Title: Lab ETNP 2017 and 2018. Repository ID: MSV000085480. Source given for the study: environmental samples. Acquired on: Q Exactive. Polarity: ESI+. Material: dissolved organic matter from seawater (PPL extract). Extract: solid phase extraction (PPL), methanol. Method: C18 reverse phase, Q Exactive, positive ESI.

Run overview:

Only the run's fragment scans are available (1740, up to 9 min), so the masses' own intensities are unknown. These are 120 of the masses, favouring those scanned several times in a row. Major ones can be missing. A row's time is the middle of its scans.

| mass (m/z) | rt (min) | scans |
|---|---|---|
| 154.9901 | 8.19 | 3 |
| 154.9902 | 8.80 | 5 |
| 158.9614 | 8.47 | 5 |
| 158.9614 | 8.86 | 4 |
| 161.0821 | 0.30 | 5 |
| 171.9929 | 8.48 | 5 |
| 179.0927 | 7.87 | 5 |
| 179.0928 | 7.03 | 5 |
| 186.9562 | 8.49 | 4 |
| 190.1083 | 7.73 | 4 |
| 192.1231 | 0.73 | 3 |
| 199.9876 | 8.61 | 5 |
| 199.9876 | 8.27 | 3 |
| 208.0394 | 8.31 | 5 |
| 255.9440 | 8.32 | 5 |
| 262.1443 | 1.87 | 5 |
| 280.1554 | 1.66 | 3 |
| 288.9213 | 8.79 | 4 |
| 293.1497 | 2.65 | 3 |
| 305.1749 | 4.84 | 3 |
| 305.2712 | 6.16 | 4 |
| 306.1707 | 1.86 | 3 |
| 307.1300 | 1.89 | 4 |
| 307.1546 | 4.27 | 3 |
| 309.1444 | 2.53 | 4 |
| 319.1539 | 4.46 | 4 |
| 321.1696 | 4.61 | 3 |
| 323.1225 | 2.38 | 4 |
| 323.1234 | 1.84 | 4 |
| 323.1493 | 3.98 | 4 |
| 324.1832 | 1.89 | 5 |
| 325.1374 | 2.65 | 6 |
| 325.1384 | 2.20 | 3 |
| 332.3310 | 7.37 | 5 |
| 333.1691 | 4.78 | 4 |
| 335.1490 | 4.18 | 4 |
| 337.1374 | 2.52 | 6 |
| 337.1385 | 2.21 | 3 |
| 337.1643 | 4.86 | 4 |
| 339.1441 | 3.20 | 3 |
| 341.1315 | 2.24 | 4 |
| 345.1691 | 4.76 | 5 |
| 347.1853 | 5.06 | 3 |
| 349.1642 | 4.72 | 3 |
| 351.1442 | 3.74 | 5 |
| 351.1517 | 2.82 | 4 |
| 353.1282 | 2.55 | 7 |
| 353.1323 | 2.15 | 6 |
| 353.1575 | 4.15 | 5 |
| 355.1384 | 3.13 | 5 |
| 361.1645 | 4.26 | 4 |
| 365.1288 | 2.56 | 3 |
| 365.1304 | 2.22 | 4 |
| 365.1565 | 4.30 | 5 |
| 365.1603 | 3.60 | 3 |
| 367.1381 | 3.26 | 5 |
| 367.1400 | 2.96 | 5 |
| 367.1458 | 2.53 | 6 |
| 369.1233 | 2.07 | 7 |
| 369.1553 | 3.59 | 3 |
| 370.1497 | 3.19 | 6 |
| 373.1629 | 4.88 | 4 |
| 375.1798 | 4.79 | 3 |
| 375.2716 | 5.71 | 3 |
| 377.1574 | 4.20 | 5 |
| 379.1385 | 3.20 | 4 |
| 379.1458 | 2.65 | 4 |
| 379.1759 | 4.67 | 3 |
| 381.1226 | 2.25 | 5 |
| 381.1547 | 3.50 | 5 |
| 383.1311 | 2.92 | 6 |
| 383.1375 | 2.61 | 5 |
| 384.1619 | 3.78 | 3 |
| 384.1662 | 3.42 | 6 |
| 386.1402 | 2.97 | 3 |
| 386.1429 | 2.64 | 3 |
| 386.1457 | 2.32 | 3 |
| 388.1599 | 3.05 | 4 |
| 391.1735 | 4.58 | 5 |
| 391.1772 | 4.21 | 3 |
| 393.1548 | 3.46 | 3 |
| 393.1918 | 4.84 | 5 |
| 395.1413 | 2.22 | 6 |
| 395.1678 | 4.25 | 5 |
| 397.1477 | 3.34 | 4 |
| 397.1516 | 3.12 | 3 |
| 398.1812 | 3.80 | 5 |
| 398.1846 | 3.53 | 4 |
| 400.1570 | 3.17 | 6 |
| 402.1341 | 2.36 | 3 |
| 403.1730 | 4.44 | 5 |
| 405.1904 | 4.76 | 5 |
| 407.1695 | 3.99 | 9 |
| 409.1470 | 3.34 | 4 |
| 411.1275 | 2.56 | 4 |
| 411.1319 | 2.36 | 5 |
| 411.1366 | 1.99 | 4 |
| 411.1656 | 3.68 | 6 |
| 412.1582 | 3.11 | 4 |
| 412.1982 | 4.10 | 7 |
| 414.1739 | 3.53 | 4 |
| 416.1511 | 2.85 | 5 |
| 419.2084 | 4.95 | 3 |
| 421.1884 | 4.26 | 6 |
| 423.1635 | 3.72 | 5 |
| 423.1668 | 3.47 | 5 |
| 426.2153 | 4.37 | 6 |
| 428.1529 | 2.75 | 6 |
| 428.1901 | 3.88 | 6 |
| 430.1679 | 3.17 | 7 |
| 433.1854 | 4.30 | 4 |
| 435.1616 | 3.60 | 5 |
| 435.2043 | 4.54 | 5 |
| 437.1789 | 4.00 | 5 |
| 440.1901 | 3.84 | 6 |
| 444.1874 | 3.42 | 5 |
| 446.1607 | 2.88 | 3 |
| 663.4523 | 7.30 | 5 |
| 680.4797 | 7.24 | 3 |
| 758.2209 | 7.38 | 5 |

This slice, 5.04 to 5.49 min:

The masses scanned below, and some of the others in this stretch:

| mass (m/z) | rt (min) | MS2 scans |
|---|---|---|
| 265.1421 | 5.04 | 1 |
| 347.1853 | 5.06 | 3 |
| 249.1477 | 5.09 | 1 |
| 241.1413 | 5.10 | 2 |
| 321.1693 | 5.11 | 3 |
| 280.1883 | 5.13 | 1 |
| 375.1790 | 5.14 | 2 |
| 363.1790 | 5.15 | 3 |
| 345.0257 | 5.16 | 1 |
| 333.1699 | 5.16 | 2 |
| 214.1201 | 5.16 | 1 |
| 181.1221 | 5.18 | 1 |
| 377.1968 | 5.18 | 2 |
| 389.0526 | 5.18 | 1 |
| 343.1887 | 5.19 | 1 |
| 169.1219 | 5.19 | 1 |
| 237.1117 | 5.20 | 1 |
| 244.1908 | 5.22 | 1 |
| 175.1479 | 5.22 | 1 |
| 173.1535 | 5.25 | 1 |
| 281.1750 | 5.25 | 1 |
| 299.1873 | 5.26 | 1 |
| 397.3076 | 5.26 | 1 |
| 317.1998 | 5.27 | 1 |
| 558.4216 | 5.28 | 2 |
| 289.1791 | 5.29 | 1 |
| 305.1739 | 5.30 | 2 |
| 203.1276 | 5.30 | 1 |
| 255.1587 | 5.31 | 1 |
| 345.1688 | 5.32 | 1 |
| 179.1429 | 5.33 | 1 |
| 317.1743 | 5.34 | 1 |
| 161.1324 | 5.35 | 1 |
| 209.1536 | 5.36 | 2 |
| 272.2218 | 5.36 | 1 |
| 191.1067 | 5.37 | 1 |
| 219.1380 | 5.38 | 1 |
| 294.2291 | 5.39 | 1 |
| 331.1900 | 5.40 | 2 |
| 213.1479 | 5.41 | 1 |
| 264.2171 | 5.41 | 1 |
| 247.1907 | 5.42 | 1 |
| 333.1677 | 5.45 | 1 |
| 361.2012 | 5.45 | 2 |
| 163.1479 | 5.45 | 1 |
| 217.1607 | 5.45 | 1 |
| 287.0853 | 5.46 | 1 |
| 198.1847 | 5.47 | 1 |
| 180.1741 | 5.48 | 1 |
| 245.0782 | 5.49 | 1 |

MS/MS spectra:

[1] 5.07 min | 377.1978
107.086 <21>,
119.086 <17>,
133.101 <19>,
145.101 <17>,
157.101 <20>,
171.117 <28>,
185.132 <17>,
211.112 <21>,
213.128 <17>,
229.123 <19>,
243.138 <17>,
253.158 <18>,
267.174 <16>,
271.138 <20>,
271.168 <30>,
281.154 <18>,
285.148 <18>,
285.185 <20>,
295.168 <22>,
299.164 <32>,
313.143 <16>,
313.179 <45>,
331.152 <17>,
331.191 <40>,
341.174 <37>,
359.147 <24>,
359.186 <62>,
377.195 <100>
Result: Ranked ion formulas (unconfirmed): C22H25N4O2+ 0.50. If right, neutral C22H24N4O2, [M+H]+. Under C22H25N4O2+: fragments: 359.186 C22H23N4O+, 331.191 C21H23N4+, 281.154 C19H21O2+, 271.168 C18H23O2+, 267.174 C19H23O+, 253.158 C18H21O+, 243.138 C16H19O2+, 229.123 C15H17O2+, 213.128 C15H17O+, 211.112 C15H15O+, 185.132 C14H17+, 171.117 C13H15+, 157.101 C12H13+, 145.101 C11H13+, 133.101 C10H13+, 119.086 C9H11+, 107.086 C8H11+. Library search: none.

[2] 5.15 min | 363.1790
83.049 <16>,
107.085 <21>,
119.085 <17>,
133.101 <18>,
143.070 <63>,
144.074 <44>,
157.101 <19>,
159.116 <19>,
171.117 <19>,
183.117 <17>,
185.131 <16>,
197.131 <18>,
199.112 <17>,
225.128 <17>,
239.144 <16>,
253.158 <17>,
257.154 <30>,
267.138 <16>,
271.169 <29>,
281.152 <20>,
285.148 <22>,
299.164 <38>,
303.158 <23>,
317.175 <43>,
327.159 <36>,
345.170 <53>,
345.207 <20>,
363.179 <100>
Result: Tentative composition C20H27O6+. Confidence 0.81.
Peak assignments: 363.179 C20H27O6+ (precursor); 345.170 C20H25O5+; 327.159 C20H23O4+; 317.175 C19H25O4+; 303.158 C18H23O4+; 299.164 C19H23O3+; 285.148 C18H21O3+; 271.169 C18H23O2+; 267.138 C18H19O2+; 257.154 C17H21O2+; 253.158 C18H21O+; 239.144 C17H19O+; 225.128 C16H17O+; 199.112 C14H15O+; 183.117 C14H15+; 171.117 C13H15+; 159.116 C12H15+; 157.101 C12H13+; 143.070 C7H11O3+; 133.101 C10H13+; 119.085 C9H11+; 107.085 C8H11+; 83.049 C5H7O+

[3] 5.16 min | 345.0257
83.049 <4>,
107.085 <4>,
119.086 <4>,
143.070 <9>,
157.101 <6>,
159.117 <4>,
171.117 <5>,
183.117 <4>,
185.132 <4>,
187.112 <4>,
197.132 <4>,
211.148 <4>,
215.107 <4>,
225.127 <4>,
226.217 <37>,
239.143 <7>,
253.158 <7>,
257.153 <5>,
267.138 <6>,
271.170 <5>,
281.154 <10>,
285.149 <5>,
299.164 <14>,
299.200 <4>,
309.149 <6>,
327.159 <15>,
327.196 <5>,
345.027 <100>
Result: Fragments with one fitting formula: 143.070 C7H11O3+, 119.086 C9H11+, 107.085 C8H11+, 83.049 C5H7O+. No confident formula. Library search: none.

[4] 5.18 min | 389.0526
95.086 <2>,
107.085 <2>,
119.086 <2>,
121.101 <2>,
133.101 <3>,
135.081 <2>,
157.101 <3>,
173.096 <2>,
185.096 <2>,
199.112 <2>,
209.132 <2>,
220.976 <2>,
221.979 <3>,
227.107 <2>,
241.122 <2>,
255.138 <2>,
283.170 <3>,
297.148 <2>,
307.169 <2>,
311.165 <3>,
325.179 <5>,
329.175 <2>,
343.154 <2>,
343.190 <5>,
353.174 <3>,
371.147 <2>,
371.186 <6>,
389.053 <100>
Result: Fragments with one fitting formula: 157.101 C12H13+, 135.081 C9H11O+, 133.101 C10H13+, 121.101 C9H13+, 119.086 C9H11+, 107.085 C8H11+, 95.086 C7H11+. No confident formula. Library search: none.

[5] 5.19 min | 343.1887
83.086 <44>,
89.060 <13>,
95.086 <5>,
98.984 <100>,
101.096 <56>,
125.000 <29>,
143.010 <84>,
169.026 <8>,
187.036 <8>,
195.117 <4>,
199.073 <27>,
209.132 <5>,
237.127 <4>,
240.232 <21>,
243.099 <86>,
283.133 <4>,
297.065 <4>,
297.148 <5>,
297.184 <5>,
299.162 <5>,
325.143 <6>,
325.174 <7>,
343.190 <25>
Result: [M+H]+ of C14H31O7P; best candidate, uncertain: bis(2-butoxyethyl) 2-hydroxyethyl phosphate, CCCCOCCOP(=O)(OCCO)OCCOCCCC. Confidence 0.62.
Candidates for C14H31O7P [M+H]+, with the chance of each: bis(2-butoxyethyl) 2-hydroxyethyl phosphate, CCCCOCCOP(=O)(OCCO)OCCOCCCC, p=62%; CCCCOCCOCCOP(=O)(O)OCCOCCCC (in silico), p=5%; not listed, p=33%
Peak assignments: 343.190 C14H32O7P+ (precursor); 299.162 C12H28O6P+; 243.099 C8H20O6P+; 199.073 C6H16O5P+; 187.036 C4H12O6P+; 169.026 C4H10O5P+; 143.010 C2H8O5P+; 125.000 C2H6O4P+; 101.096 C6H13O+; 98.984 H4O4P+; 95.086 C7H11+; 89.060 C4H9O2+; 83.086 C6H11+

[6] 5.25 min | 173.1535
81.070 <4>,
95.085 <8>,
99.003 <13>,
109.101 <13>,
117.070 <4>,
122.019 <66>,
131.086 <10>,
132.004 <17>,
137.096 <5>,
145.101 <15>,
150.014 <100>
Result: Ion C10H21O2+, likely [M+H]+ of C10H20O2; structure open. Some main peaks are unassigned, so the spectrum may be mixed.

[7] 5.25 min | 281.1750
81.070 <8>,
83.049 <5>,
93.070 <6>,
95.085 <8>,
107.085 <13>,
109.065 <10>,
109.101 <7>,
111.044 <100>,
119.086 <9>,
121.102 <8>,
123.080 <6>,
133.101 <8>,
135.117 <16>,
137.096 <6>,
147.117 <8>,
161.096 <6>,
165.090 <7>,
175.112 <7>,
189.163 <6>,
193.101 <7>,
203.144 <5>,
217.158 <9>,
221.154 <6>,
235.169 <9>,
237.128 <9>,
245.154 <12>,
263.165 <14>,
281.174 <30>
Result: Ion formula C16H25O4+; adduct and structure open. Confidence 1.00.
Peak assignments: 281.174 C16H25O4+ (precursor); 245.154 C16H21O2+; 235.169 C15H23O2+; 221.154 C14H21O2+; 217.158 C15H21O+; 203.144 C14H19O+; 193.101 C15H13+; 189.163 C14H21+; 175.112 C12H15O+; 161.096 C11H13O+; 147.117 C11H15+; 137.096 C9H13O+; 135.117 C10H15+; 133.101 C10H13+; 123.080 C8H11O+; 121.102 C9H13+; 119.086 C9H11+; 111.044 C6H7O2+; 109.101 C8H13+; 109.065 C7H9O+; 107.085 C8H11+; 95.085 C7H11+; 93.070 C7H9+; 83.049 C5H7O+; 81.070 C6H9+

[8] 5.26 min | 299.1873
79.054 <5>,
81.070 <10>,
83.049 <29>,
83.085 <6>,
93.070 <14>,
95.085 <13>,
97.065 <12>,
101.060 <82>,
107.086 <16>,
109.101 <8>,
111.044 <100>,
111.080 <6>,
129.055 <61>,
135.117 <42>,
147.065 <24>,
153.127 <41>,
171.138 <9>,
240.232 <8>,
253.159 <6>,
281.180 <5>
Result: Fragments with one fitting formula: 153.127 C10H17O+, 147.065 C6H11O4+, 135.117 C10H15+, 111.080 C7H11O+, 111.044 C6H7O2+, 109.101 C8H13+, 107.086 C8H11+, 101.060 C5H9O2+, 97.065 C6H9O+, 95.085 C7H11+, 93.070 C7H9+, 83.085 C6H11+, 83.049 C5H7O+, 81.070 C6H9+, 79.054 C6H7+. No confident formula. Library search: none.

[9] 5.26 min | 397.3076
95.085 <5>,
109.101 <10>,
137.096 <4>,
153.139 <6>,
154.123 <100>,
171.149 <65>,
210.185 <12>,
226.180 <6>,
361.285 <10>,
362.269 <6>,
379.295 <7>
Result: Ion C22H41N2O4+, likely [M+H]+ of C22H40N2O4; structure open. Confidence 0.84.
Candidates for C22H40N2O4 [M+H]+, with the chance of each: NC(=O)CC1(CNC(=O)CCCCCCCCCCCC(=O)O)CCCCC1 (in silico), p=11%; not listed, p=89%
Peak assignments: 379.295 C22H39N2O3+; 362.269 C22H36NO3+; 361.285 C22H37N2O2+; 226.180 C13H24NO2+; 210.185 C13H24NO+; 171.149 C9H19N2O+; 154.123 C9H16NO+; 153.139 C9H17N2+; 137.096 C9H13O+; 109.101 C8H13+; 95.085 C7H11+

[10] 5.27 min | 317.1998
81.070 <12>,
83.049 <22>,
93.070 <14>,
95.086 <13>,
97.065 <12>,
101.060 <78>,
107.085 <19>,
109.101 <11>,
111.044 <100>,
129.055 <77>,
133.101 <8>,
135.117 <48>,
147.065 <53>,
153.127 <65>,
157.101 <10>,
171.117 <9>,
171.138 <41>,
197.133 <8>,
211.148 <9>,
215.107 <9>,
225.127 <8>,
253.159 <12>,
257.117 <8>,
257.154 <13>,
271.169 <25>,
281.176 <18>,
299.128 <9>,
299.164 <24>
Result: Fragments with one fitting formula: 171.138 C10H19O2+, 171.117 C13H15+, 157.101 C12H13+, 153.127 C10H17O+, 135.117 C10H15+, 133.101 C10H13+, 111.044 C6H7O2+, 109.101 C8H13+, 107.085 C8H11+, 101.060 C5H9O2+, 97.065 C6H9O+, 95.086 C7H11+, 93.070 C7H9+, 83.049 C5H7O+, 81.070 C6H9+. No confident formula. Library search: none.

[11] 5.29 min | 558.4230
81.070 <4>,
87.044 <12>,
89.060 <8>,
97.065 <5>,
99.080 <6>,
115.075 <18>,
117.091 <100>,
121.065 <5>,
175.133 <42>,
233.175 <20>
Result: [M+NH4]+ of C27H56O10; best candidate, uncertain: PPG (9), CC(O)COC(C)COC(C)COC(C)COC(C)COC(C)COC(C)COC(C)COC(C)CO. Confidence 0.64. Likely class: Organooxygen compounds.
Candidates for C27H56O10 [M+NH4]+, with the chance of each: PPG (9), CC(O)COC(C)COC(C)COC(C)COC(C)COC(C)COC(C)COC(C)COC(C)CO, p=64%; not listed, p=36%
Peak assignments: 233.175 C12H25O4+; 175.133 C9H19O3+; 121.065 C8H9O+; 117.091 C6H13O2+; 115.075 C6H11O2+; 99.080 C6H11O+; 97.065 C6H9O+; 89.060 C4H9O2+; 87.044 C4H7O2+; 81.070 C6H9+

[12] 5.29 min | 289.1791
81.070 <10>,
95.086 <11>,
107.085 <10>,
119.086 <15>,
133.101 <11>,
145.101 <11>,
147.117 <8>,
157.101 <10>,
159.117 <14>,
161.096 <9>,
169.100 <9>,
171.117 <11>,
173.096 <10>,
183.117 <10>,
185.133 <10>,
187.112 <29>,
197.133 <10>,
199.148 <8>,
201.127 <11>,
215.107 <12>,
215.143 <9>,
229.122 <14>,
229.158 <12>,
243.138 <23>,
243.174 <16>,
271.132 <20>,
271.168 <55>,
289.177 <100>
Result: Precursor loses H2O to 271.168, CH2O2 to 243.174, C2H6O to 243.138, C2H4O2 to 229.158. Fragments with one fitting formula: 171.117 C13H15+, 159.117 C12H15+, 157.101 C12H13+, 147.117 C11H15+, 145.101 C11H13+, 133.101 C10H13+, 119.086 C9H11+, 107.085 C8H11+, 95.086 C7H11+, 81.070 C6H9+. No confident formula. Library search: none.

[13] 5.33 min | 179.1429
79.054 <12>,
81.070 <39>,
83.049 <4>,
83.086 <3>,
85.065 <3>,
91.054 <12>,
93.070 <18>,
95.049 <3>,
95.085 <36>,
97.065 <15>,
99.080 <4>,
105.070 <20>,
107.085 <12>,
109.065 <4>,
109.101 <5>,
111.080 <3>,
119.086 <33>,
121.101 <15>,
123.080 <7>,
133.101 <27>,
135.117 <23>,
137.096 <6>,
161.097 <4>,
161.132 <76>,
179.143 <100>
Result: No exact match. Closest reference: 10-Hydroxydecanoic acid, O=C(O)CCCCCCCCCO ([M+H-2H2O]+ 153.1274), shifted by +26.0157 (+C2H2). That gives C12H19O+. Most simply C2H2 more (two carbons and a double bond), position undetermined. Treat the relationship as a lead only.
Peak assignments: 179.143 C12H19O+ (precursor); 161.132 C12H17+; 137.096 C9H13O+; 135.117 C10H15+; 133.101 C10H13+; 123.080 C8H11O+; 121.101 C9H13+; 119.086 C9H11+; 111.080 C7H11O+; 109.101 C8H13+; 109.065 C7H9O+; 107.085 C8H11+; 105.070 C8H9+; 97.065 C6H9O+; 95.085 C7H11+; 95.049 C6H7O+; 93.070 C7H9+; 91.054 C7H7+; 85.065 C5H9O+; 83.086 C6H11+; 83.049 C5H7O+; 81.070 C6H9+; 79.054 C6H7+

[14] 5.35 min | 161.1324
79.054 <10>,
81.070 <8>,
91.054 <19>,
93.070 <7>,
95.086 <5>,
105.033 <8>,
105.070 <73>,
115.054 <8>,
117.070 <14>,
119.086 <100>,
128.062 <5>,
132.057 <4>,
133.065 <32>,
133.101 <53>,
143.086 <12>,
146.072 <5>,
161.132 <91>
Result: Ion formula C12H17+; adduct and structure open. Confidence 1.00.
Candidates for C12H18O [M+H-H2O]+, with the chance of each: 1-ethenyl-2-methyl-5-prop-1-en-2-ylcyclohex-2-en-1-ol, C=CC1(O)CC(C(=C)C)CC=C1C, p=6%; 3-(6,6-dimethyl-2-bicyclo[3.1.1]hept-2-enyl)prop-2-en-1-ol, CC1(C)C2CC=C(C=CCO)C1C2, p=4%; not listed, p=90%
Peak assignments: 161.132 C12H17+ (precursor); 133.101 C10H13+; 119.086 C9H11+; 117.070 C9H9+; 105.070 C8H9+; 95.086 C7H11+; 93.070 C7H9+; 91.054 C7H7+; 81.070 C6H9+; 79.054 C6H7+

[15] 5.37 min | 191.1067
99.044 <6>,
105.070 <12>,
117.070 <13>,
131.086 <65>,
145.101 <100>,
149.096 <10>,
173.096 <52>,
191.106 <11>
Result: Ion formula C12H15O2+; adduct and structure open. Confidence 1.00.
Peak assignments: 191.106 C12H15O2+ (precursor); 173.096 C12H13O+; 149.096 C10H13O+; 145.101 C11H13+; 131.086 C10H11+; 117.070 C9H9+; 105.070 C8H9+; 99.044 C5H7O2+

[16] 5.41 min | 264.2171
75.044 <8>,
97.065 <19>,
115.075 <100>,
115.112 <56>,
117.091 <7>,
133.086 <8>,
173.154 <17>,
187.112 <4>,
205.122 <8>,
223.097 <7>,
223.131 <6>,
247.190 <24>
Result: Ion C13H30NO4+, likely [M+NH4]+ of C13H26O4; structure open. Confidence 0.97.
Peak assignments: 247.190 C13H27O4+; 173.154 C10H21O2+; 133.086 C6H13O3+; 117.091 C6H13O2+; 115.112 C7H15O+; 115.075 C6H11O2+; 97.065 C6H9O+; 75.044 C3H7O2+

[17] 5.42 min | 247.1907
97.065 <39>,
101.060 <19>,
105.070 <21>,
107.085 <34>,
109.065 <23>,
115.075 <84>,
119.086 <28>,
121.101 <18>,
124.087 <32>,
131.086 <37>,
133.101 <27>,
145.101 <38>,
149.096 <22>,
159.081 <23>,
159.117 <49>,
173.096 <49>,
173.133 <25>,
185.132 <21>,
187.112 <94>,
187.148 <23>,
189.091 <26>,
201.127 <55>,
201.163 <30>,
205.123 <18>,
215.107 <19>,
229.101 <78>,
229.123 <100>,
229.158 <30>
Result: Comes out with scan 16, and the two masses fit one molecule, C13H26O4, as [M+NH4]+ there and [M+H]+ here. That would make the ion C13H27O4+.

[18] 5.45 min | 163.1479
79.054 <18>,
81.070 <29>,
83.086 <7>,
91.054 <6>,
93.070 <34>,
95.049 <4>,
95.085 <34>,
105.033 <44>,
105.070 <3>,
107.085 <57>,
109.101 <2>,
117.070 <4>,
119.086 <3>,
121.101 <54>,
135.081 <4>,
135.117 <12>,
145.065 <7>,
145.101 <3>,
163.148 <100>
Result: Ion formula C12H19+; adduct and structure open. May be an in-source fragment. Confidence 1.00.
Peak assignments: 163.148 C12H19+ (precursor); 135.117 C10H15+; 121.101 C9H13+; 119.086 C9H11+; 109.101 C8H13+; 107.085 C8H11+; 105.070 C8H9+; 95.085 C7H11+; 93.070 C7H9+; 91.054 C7H7+; 83.086 C6H11+; 81.070 C6H9+; 79.054 C6H7+

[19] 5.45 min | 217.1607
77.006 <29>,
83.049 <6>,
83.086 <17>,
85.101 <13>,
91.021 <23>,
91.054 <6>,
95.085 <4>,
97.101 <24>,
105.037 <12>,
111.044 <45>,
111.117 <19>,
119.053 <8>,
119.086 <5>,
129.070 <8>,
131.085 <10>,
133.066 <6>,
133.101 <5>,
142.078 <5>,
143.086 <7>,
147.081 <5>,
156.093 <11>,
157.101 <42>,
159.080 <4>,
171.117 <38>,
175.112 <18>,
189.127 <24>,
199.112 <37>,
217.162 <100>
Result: Tentative composition C12H25OS+.

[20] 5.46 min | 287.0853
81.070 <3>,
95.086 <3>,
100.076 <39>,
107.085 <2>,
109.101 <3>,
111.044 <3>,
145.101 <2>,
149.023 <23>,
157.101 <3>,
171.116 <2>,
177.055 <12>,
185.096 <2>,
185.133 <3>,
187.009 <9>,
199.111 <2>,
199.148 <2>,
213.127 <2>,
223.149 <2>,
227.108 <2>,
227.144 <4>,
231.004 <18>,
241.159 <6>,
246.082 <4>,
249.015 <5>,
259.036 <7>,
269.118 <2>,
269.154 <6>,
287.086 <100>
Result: Fragments with one fitting formula: 157.101 C12H13+, 111.044 C6H7O2+, 107.085 C8H11+, 100.076 C5H10NO+, 95.086 C7H11+, 81.070 C6H9+. No confident formula. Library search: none.

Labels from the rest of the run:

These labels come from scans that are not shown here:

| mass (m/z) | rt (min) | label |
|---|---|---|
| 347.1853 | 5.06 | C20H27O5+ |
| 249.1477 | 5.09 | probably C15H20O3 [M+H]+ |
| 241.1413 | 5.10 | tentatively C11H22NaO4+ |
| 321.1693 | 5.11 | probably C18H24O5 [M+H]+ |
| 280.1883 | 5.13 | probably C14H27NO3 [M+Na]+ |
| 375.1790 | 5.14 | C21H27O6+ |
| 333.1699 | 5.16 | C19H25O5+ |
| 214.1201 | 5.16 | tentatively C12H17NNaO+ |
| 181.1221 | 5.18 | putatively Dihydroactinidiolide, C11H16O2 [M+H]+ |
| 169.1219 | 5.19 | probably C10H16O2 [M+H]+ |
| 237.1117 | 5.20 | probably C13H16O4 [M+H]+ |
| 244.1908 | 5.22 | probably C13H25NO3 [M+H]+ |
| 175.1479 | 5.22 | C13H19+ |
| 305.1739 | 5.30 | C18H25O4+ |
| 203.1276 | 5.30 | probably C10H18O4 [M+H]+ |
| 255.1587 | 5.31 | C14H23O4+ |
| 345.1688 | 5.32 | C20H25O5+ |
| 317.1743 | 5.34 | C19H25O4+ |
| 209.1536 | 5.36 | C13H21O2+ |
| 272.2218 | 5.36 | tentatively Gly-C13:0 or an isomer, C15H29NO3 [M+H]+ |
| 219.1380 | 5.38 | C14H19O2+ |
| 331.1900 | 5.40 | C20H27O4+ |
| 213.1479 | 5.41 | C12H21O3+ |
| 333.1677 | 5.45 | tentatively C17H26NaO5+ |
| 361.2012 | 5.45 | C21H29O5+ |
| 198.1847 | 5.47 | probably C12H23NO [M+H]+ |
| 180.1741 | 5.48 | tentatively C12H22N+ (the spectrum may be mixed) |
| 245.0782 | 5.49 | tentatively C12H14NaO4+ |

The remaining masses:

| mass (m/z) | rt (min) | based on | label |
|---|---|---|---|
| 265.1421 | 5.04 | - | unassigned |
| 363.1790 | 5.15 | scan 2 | tentatively C20H27O6+ |
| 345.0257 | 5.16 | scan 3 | unassigned |
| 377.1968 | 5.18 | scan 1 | unassigned |
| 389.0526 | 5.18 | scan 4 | unassigned |
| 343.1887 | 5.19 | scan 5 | tentatively bis(2-butoxyethyl) 2-hydroxyethyl phosphate, C14H31O7P [M+H]+, usually a lab contaminant |
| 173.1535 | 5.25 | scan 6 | probably C10H20O2 [M+H]+ (the spectrum may be mixed) |
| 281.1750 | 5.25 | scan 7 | C16H25O4+ |
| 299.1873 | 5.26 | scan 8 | unassigned |
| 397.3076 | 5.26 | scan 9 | probably C22H40N2O4 [M+H]+ |
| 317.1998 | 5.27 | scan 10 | unassigned |
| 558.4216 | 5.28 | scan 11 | tentatively PPG (9), C27H56O10 [M+NH4]+, usually a lab contaminant |
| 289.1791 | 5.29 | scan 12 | unassigned |
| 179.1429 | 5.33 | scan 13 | C12H19O+ |
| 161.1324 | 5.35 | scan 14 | C12H17+ |
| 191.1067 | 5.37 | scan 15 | C12H15O2+ |
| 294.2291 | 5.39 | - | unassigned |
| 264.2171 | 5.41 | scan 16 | probably C13H26O4 [M+NH4]+ |
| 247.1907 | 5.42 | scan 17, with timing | probably [M+H]+ of the molecule that gives 264.2171 (C13H26O4) |
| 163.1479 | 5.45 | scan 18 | C12H19+ |
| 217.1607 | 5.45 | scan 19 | tentatively C12H25OS+ |
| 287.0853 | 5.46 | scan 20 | unassigned |

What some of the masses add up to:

- At 5.41 min, 2 masses probably come from one molecule, C13H26O4: 264.2171 [M+NH4]+ and 247.1907 [M+H]+.